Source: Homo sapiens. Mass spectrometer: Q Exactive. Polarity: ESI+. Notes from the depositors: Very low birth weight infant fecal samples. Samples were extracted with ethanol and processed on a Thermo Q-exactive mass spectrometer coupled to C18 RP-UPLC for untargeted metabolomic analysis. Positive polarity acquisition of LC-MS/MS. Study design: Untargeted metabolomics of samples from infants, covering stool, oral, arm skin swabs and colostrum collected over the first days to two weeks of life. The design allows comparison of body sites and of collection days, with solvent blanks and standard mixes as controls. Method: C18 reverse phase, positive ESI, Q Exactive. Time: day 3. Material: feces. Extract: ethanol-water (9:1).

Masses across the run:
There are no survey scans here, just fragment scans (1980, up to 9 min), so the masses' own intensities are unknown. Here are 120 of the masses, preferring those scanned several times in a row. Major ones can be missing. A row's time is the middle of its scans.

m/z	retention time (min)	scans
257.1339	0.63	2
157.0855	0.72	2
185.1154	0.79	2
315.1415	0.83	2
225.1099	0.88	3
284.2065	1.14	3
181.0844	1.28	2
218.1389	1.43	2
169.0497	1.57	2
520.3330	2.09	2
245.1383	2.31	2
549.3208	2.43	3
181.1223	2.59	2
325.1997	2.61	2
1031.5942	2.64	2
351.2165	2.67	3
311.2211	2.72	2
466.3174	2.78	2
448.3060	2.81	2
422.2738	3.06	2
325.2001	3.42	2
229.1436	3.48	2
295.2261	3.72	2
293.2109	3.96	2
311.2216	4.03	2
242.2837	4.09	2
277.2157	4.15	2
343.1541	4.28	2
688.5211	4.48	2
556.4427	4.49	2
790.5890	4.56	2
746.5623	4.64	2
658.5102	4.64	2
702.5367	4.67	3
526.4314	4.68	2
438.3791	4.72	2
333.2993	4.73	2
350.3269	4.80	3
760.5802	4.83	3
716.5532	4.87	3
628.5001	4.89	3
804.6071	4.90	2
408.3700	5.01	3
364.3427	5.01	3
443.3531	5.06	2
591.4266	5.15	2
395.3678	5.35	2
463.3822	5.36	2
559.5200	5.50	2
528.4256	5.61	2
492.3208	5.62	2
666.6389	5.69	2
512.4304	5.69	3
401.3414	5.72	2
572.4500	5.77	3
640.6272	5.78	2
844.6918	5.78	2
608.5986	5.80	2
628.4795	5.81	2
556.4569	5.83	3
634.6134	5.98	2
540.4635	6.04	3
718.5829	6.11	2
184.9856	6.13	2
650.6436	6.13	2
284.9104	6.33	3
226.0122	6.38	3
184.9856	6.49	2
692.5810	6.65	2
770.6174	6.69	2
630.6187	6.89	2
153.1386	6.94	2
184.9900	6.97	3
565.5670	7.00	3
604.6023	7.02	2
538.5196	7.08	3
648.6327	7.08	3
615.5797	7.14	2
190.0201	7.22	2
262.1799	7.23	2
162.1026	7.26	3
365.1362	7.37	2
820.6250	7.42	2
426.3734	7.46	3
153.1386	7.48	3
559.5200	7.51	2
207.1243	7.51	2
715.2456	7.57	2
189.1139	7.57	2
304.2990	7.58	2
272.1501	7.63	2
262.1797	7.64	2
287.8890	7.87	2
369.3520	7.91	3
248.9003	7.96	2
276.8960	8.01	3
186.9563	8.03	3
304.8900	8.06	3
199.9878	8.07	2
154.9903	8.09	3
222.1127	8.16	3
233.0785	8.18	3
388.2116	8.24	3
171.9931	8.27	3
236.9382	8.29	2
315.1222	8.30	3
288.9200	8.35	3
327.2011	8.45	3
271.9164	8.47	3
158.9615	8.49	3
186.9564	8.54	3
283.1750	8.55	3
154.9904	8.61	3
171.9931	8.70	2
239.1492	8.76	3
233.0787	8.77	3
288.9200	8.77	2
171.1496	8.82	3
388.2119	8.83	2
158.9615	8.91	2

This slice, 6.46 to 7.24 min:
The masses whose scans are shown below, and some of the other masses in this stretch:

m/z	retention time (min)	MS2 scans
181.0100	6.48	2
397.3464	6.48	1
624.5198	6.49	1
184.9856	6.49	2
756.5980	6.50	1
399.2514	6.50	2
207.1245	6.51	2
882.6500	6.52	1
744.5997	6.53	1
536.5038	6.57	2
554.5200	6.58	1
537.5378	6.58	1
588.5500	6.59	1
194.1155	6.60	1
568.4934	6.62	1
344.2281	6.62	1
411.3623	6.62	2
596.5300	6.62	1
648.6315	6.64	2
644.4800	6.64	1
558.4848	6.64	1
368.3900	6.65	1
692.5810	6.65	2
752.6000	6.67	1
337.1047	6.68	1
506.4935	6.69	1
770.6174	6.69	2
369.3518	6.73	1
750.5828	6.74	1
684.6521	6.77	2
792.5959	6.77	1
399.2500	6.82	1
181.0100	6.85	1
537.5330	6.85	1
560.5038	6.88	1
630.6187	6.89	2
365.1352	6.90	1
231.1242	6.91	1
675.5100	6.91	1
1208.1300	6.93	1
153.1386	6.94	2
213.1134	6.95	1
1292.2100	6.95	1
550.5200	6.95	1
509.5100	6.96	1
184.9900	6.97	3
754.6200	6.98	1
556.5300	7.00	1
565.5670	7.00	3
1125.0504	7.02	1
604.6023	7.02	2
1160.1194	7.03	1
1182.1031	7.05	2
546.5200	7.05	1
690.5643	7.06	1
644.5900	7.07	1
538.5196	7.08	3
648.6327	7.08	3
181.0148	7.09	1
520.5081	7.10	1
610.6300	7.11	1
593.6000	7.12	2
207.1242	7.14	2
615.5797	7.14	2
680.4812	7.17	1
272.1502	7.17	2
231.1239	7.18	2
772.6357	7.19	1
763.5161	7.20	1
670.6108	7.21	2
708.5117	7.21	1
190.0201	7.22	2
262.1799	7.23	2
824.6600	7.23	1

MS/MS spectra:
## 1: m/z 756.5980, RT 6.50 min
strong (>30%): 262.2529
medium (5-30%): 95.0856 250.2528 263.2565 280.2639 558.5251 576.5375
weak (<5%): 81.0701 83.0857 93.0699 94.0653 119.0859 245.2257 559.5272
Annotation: Ion C43H82NO9+, likely [M+H]+ of C43H81NO9; structure open. Confidence 0.96. Class: Sphingolipids.
Assigned peaks: m/z 95.0856 C7H11+; m/z 250.2528 C17H32N+; m/z 262.2529 C18H32N+; m/z 280.2639 C18H34NO+; m/z 558.5251 C37H68NO2+; m/z 576.5375 C37H70NO3+

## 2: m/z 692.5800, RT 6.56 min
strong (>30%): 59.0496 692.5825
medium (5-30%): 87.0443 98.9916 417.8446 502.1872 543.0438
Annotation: Fragments with one fitting formula: 87.0443 C4H7O2+, 59.0496 C3H7O+. No formula scored well. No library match.

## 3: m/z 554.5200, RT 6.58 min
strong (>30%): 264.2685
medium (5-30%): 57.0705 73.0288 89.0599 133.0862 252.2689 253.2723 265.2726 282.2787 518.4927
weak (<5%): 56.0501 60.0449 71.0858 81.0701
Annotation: A weak lead: Cer 34:1;O3, C34H67NO4, [M+H]+. Confidence 0.68.
Assigned peaks: m/z 57.0705 C4H9+; m/z 73.0288 C3H5O2+; m/z 252.2689 C17H34N+; m/z 264.2685 C18H34N+; m/z 282.2787 C18H36NO+; m/z 518.4927 C34H64NO2+ (2 H2O lost)

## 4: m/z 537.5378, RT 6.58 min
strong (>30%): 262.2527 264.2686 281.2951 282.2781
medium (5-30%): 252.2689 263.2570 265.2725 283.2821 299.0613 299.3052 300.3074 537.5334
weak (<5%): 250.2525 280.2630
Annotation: Tentatively N-[2-(hexadecanoylamino)ethyl]hexadecanamide, CCCCCCCCCCCCCCCC(=O)NCCNC(=O)CCCCCCCCCCCCCCC or a related isomer (C34H68N2O2, [M+H]+). Confidence 0.64. Class: Fatty Acyls.
Assigned peaks: m/z 252.2689 C17H34N+; m/z 262.2527 C18H32N+; m/z 264.2686 C18H34N+; m/z 281.2951 C18H37N2+; m/z 282.2781 C18H36NO+; m/z 299.3052 C18H39N2O+; m/z 537.5334 precursor

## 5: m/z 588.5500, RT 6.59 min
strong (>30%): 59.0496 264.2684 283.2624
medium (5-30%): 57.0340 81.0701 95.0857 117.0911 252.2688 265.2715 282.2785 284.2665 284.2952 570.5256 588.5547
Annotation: Fragments with one fitting formula: 95.0857 C7H11+, 81.0701 C6H9+, 59.0496 C3H7O+, 57.0340 C3H5O+. Formula candidates: C37H70N3O2+ 0.14. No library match.

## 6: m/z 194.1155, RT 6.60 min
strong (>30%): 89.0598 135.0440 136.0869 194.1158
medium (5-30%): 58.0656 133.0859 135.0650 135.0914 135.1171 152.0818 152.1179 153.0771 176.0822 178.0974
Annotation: Fragments with one fitting formula: 135.0914 C8H11N2+, 89.0598 C4H9O2+, 58.0656 C3H8N+. Commonly read as 89.0598 (polyethylene glycol unit), though other structures fit. No formula scored well. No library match.

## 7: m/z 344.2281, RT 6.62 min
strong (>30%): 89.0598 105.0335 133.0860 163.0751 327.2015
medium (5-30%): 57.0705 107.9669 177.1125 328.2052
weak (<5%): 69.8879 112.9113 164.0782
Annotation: Likely heptaethylene glycol, OCCOCCOCCOCCOCCOCCOCCO (C14H30O8, [M+NH4]+). Confidence 0.88. Class: Organooxygen compounds.
Structure candidates for C14H30O8 [M+NH4]+, most likely first: heptaethylene glycol, OCCOCCOCCOCCOCCOCCOCCO, p=0.88; none of these, p=0.12
Assigned peaks: m/z 57.0705 C4H9+; m/z 89.0598 C4H9O2+ (*CCOCCO); m/z 105.0335 C7H5O+; m/z 133.0860 C6H13O3+ (*CCOCCOCCO); m/z 163.0751 C10H11O2+; m/z 177.1125 C8H17O4+ (*CCOCCOCCOCCO); m/z 327.2015 C14H31O8+ (NH3 lost)

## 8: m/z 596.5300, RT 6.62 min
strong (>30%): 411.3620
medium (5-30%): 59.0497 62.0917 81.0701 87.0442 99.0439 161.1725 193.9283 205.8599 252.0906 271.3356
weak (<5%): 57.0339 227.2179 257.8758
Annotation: Ion formula probably C36H70NO5+. A better scan would help confirm this. Some main peaks are unassigned, so the spectrum may be mixed.

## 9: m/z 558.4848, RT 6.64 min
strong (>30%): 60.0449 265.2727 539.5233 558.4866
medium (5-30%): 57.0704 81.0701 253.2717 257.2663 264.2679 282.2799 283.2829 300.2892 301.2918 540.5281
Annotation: [M+Na]+ of Cer 34:2;O2, C34H65NO3. This ion alone may not settle the call. Confidence 0.90.
Assigned peaks: m/z 57.0704 C4H9+; m/z 60.0449 C2H6NO+; m/z 81.0701 C6H9+; m/z 282.2799 C18H36NO+; m/z 300.2892 C18H38NO2+; m/z 558.4866 precursor

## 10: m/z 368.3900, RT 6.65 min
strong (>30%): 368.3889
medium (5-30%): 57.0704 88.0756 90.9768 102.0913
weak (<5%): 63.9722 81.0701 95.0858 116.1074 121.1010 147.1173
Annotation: Ion formula probably C24H50NO+. Confidence 0.55.
Structure candidates for C24H49NO [M+H]+, most likely first: tetracosanamide, CCCCCCCCCCCCCCCCCCCCCCCC(N)=O, p=0.22; 4-icosylmorpholine, CCCCCCCCCCCCCCCCCCCCN1CCOCC1, p=0.07; none of these, p=0.71
Assigned peaks: m/z 57.0704 C4H9+; m/z 81.0701 C6H9+; m/z 88.0756 C4H10NO+; m/z 95.0858 C7H11+; m/z 102.0913 C5H12NO+; m/z 116.1074 C6H14NO+; m/z 121.1010 C9H13+; m/z 368.3889 precursor

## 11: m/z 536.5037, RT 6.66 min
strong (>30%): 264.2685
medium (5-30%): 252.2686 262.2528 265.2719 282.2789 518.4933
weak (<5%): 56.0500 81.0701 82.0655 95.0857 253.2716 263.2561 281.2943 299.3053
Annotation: Elutes with scan 9, and together they fit one molecule, C34H65NO3, as [M+Na]+ there and [M+H]+ here. [M+H]+ of Cer 18:1;O2/16:1, C34H65NO3 (rule-based lipid annotation).
Assigned peaks: m/z 56.0500 C3H6N+; m/z 82.0655 C5H8N+; m/z 252.2686 C17H34N+; m/z 262.2528 C18H32N+; m/z 264.2685 C18H34N+; m/z 282.2789 C18H36NO+; m/z 518.4933 C34H64NO2+ (H2O lost)

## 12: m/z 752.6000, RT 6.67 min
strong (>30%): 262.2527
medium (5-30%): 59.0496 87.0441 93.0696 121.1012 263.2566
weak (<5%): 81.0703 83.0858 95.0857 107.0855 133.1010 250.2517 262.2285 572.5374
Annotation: The ion is C44H82NO8+. Confidence 1.00. Class: Sphingolipids.
Assigned peaks: m/z 59.0496 C3H7O+; m/z 87.0441 C4H7O2+; m/z 93.0696 C7H9+; m/z 107.0855 C8H11+; m/z 121.1012 C9H13+; m/z 262.2527 C18H32N+

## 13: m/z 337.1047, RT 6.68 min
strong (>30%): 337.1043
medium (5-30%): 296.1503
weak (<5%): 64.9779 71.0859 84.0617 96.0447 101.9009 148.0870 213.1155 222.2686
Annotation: The ion is C18H18NaO5+. This ion alone may not settle the call.

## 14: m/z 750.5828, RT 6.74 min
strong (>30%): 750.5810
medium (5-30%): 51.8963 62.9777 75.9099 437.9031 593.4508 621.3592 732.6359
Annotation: Ion formula probably C42H81NNaO8+. A better scan would help confirm this.

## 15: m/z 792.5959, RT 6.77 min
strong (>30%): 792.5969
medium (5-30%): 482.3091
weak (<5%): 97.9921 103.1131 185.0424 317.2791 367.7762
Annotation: Ion C44H83NNaO9+, likely [M+Na]+ of C44H83NO9; structure open. Confidence 0.88. Class: Sphingolipids. A better scan would help confirm this.
Assigned peaks: m/z 185.0424 C6H10NaO5+; m/z 792.5969 precursor

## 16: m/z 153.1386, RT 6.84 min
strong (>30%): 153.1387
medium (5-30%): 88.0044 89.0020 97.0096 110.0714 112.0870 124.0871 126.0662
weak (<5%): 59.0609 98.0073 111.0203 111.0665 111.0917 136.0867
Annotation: Ion formula probably C9H17N2+. A better scan would help confirm this.

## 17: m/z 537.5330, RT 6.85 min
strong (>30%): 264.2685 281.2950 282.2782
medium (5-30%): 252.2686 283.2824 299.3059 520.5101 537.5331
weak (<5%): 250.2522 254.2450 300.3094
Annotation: Ion formula probably C34H69N2O2+. Confidence 0.63.
Structure candidates for C34H68N2O2 [M+H]+, most likely first: N-[2-(hexadecanoylamino)ethyl]hexadecanamide, CCCCCCCCCCCCCCCC(=O)NCCNC(=O)CCCCCCCCCCCCCCC, p=0.33; N-(2-aminoethyl)-N-hexadecanoylhexadecanamide, CCCCCCCCCCCCCCCC(=O)N(CCN)C(=O)CCCCCCCCCCCCCCC, p=0.04; none of these, p=0.63
Assigned peaks: m/z 252.2686 C17H34N+; m/z 264.2685 C18H34N+; m/z 281.2950 C18H37N2+; m/z 282.2782 C18H36NO+; m/z 299.3059 C18H39N2O+; m/z 520.5101 C34H66NO2+ (NH3 lost); m/z 537.5331 precursor

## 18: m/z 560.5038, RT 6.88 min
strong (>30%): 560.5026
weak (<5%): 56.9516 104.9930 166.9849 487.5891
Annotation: The ion is C34H67NNaO3+. This ion alone may not settle the call.

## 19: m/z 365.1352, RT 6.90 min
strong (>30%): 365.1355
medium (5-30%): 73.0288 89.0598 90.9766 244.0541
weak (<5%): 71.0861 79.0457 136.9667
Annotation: Ion formula probably C20H22NaO5+. This ion alone may not settle the call.

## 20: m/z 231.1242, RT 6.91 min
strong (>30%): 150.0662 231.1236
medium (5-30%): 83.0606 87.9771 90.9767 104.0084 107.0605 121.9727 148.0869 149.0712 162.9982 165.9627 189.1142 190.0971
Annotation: The ion is C12H15N4O+. A better scan would help confirm this. Confidence 0.95.
Assigned peaks: m/z 83.0606 C4H7N2+; m/z 107.0605 C6H7N2+; m/z 148.0869 C8H10N3+ (C4H5NO lost); m/z 149.0712 C8H9N2O+ (C4H6N2 lost); m/z 150.0662 C7H8N3O+ (C5H7N lost); m/z 189.1142 C10H13N4+ (C2H2O lost); m/z 190.0971 C10H12N3O+ (C2H3N lost); m/z 231.1236 precursor

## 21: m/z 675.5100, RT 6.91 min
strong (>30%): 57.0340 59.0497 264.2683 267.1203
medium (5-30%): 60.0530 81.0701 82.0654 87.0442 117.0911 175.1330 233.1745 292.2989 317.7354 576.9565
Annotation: Fragments with one fitting formula: 87.0442 C4H7O2+, 82.0654 C5H8N+, 81.0701 C6H9+, 59.0497 C3H7O+, 57.0340 C3H5O+. No formula scored well. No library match.

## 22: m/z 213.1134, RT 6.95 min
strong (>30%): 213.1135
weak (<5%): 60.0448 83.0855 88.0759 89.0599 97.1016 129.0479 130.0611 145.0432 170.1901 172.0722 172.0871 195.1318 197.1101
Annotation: Ion formula probably C12H13N4+. This ion alone may not settle the call.

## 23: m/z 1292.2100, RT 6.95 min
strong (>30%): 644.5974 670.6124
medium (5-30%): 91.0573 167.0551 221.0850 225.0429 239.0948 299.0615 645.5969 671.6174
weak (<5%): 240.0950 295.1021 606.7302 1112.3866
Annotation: Ion formula probably C84H159N2O6+. This ion alone may not settle the call. Some main peaks are unassigned, so the spectrum may be mixed.

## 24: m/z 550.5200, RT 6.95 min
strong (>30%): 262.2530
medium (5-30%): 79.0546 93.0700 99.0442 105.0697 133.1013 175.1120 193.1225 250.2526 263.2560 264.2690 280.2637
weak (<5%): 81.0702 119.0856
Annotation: A weak lead: Cer 35:2;O2, C35H67NO3, [M+H]+. Confidence 0.64.
Assigned peaks: m/z 79.0546 C6H7+; m/z 81.0702 C6H9+; m/z 93.0700 C7H9+; m/z 99.0442 C5H7O2+; m/z 105.0697 C8H9+; m/z 119.0856 C9H11+; m/z 133.1013 C10H13+; m/z 175.1120 C12H15O+; m/z 193.1225 C12H17O2+; m/z 250.2526 C17H32N+; m/z 262.2530 C18H32N+; m/z 264.2690 C18H34N+; m/z 280.2637 C18H34NO+

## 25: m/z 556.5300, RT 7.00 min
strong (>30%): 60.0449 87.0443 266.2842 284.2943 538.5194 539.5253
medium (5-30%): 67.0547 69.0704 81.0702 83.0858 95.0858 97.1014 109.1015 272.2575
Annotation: Ion C34H70NO4+, likely [M+H]+ of C34H69NO4; structure open. Confidence 0.97. Class: Sphingolipids.
Assigned peaks: m/z 60.0449 C2H6NO+; m/z 67.0547 C5H7+; m/z 69.0704 C5H9+; m/z 81.0702 C6H9+; m/z 83.0858 C6H11+; m/z 87.0443 C4H7O2+; m/z 95.0858 C7H11+; m/z 97.1014 C7H13+; m/z 109.1015 C8H13+; m/z 266.2842 C18H36N+; m/z 272.2575 C16H34NO2+; m/z 284.2943 C18H38NO+; m/z 538.5194 C34H68NO3+ (H2O lost)

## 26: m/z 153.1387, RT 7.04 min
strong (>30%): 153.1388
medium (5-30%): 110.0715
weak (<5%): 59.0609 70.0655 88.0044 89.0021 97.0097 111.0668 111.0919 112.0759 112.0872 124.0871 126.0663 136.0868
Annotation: Ion formula probably C9H17N2+. A better scan would help confirm this.

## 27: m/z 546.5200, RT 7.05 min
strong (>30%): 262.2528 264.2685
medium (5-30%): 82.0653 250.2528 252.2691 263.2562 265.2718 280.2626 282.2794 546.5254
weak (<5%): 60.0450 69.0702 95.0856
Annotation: The ion is C36H68NO2+. Confidence 1.00. Class: Sphingolipids.
Assigned peaks: m/z 82.0653 C5H8N+; m/z 250.2528 C17H32N+; m/z 252.2691 C17H34N+; m/z 262.2528 C18H32N+; m/z 264.2685 C18H34N+; m/z 280.2626 C18H34NO+; m/z 282.2794 C18H36NO+; m/z 546.5254 precursor

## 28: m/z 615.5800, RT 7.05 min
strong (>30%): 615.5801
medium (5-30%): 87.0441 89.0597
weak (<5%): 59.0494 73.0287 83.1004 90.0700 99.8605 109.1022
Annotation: Likely inorganic or metal-containing ion. A better scan would help confirm this. Confidence 0.78.

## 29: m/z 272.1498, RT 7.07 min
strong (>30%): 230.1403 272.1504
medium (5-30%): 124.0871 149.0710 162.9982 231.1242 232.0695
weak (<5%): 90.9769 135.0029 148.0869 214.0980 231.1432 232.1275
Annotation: Precursor loses C2H2O to 230.1403. Formula candidates: C13H22NO5+ 0.22. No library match.

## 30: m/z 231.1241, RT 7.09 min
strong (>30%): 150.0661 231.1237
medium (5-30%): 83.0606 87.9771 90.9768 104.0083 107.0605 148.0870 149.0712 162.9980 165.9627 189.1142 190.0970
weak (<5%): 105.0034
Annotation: Ion formula probably C12H15N4O+. This spectrum alone may not be enough to confirm it. Confidence 0.81.
Assigned peaks: m/z 83.0606 C4H7N2+; m/z 107.0605 C6H7N2+; m/z 148.0870 C8H10N3+ (C4H5NO lost); m/z 149.0712 C8H9N2O+ (C4H6N2 lost); m/z 150.0661 C7H8N3O+ (C5H7N lost); m/z 189.1142 C10H13N4+ (C2H2O lost); m/z 190.0970 C10H12N3O+ (C2H3N lost); m/z 231.1237 precursor

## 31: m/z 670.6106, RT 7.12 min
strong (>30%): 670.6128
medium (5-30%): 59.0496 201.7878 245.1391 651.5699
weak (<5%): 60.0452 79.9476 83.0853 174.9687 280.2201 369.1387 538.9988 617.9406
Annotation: Ion formula probably C42H81NNaO3+. This ion alone may not settle the call.

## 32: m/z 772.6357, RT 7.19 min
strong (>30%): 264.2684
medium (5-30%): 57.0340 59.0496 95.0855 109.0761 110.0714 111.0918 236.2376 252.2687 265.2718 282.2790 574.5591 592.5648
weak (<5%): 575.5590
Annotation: Fragments with one fitting formula: 111.0918 C6H11N2+, 109.0761 C6H9N2+, 95.0855 C7H11+, 59.0496 C3H7O+, 57.0340 C3H5O+. No formula scored well. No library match.

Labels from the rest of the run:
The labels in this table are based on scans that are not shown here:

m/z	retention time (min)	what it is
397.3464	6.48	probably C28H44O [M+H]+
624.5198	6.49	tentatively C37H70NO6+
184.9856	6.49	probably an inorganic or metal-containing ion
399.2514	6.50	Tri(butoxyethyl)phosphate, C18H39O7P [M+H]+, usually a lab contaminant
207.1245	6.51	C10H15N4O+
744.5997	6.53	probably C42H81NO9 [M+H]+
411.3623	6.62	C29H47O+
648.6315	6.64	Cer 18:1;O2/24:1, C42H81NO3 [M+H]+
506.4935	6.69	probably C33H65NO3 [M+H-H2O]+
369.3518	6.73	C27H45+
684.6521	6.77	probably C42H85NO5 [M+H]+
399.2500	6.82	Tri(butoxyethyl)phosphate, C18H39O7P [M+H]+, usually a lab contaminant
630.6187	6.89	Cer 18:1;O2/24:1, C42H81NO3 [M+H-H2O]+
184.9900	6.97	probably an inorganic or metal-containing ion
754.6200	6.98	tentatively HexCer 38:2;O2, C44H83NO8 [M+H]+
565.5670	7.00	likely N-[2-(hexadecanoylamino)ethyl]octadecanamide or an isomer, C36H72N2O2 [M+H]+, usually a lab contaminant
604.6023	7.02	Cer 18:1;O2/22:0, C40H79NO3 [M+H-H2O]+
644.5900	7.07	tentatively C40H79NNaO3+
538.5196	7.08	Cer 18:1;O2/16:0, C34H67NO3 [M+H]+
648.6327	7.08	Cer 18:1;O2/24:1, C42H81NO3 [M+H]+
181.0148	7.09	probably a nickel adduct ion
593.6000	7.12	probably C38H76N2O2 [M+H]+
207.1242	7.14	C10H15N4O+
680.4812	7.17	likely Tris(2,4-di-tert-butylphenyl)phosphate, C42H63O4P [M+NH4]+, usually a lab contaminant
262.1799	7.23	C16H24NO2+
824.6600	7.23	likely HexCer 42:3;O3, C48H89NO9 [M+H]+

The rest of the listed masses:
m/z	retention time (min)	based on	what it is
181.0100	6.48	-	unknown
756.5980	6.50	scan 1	probably C43H81NO9 [M+H]+
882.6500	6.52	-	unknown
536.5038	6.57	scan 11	Cer 18:1;O2/16:1, C34H65NO3 [M+H]+
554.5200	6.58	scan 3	tentatively Cer 34:1;O3, C34H67NO4 [M+H]+
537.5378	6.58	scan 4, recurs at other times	tentatively N-[2-(hexadecanoylamino)ethyl]hexadecanamide or an isomer, C34H68N2O2 [M+H]+, usually a lab contaminant (perhaps background, or a peak's tail)
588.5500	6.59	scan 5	unknown
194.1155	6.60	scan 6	unknown
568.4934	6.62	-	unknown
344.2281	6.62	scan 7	likely heptaethylene glycol, C14H30O8 [M+NH4]+, usually a lab contaminant
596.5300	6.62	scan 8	tentatively C36H70NO5+ (the spectrum may be mixed)
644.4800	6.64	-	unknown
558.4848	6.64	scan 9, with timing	probably [M+Na]+ of the molecule that gives 536.5038 (Cer 18:1;O2/16:1)
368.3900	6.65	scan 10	tentatively C24H50NO+
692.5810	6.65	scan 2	unknown
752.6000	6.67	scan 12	C44H82NO8+
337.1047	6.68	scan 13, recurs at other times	probably C18H18NaO5+ (perhaps background, or a peak's tail)
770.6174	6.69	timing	probably [M+H]+ of the molecule that gives 792.5959 (C44H83NO9)
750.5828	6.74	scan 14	tentatively C42H81NNaO8+
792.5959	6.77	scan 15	probably C44H83NO9 [M+Na]+
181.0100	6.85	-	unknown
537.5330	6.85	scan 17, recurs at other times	tentatively C34H69N2O2+ (perhaps background, or a peak's tail)
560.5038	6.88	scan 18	probably C34H67NNaO3+
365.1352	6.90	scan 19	tentatively C20H22NaO5+
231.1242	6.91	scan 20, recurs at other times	probably C12H15N4O+ (perhaps background, or a peak's tail)
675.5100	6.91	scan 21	unknown
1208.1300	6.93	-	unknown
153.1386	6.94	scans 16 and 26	tentatively C9H17N2+
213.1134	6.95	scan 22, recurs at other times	tentatively C12H13N4+ (perhaps background, or a peak's tail)
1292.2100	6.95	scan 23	tentatively C84H159N2O6+ (the spectrum may be mixed)
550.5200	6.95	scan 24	tentatively Cer 35:2;O2, C35H67NO3 [M+H]+
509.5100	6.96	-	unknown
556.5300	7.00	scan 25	probably C34H69NO4 [M+H]+
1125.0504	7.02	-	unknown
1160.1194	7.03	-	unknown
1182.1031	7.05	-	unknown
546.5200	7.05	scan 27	C36H68NO2+
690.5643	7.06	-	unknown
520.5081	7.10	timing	probably [M+H-H2O]+ of the molecule that gives 538.5196 (Cer 18:1;O2/16:0)
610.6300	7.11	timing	probably [M+NH4]+ of the molecule that gives 593.6000 (C38H76N2O2)
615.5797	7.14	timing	probably [M+Na]+ of the molecule that gives 593.6000 (C38H76N2O2)
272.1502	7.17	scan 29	unknown
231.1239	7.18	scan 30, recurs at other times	tentatively C12H15N4O+ (perhaps background, or a peak's tail)
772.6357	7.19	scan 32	unknown
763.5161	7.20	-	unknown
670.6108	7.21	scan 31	tentatively C42H81NNaO3+
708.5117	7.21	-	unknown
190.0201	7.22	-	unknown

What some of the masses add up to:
- At 6.57 min, 2 masses probably come from one molecule, Cer 18:1;O2/16:1 (C34H65NO3): 536.5038 [M+H]+ and 558.4848 [M+Na]+.
- At 6.77 min, 2 masses probably come from one molecule, C44H83NO9: 792.5959 [M+Na]+ and 770.6174 [M+H]+.
- At 7.08 min, 2 masses probably come from one molecule, Cer 18:1;O2/16:0 (C34H67NO3): 538.5196 [M+H]+ and 520.5081 [M+H-H2O]+.
- At 7.12 min, 3 masses probably come from one molecule, C38H76N2O2: 593.6000 [M+H]+, 615.5797 [M+Na]+ and 610.6300 [M+NH4]+.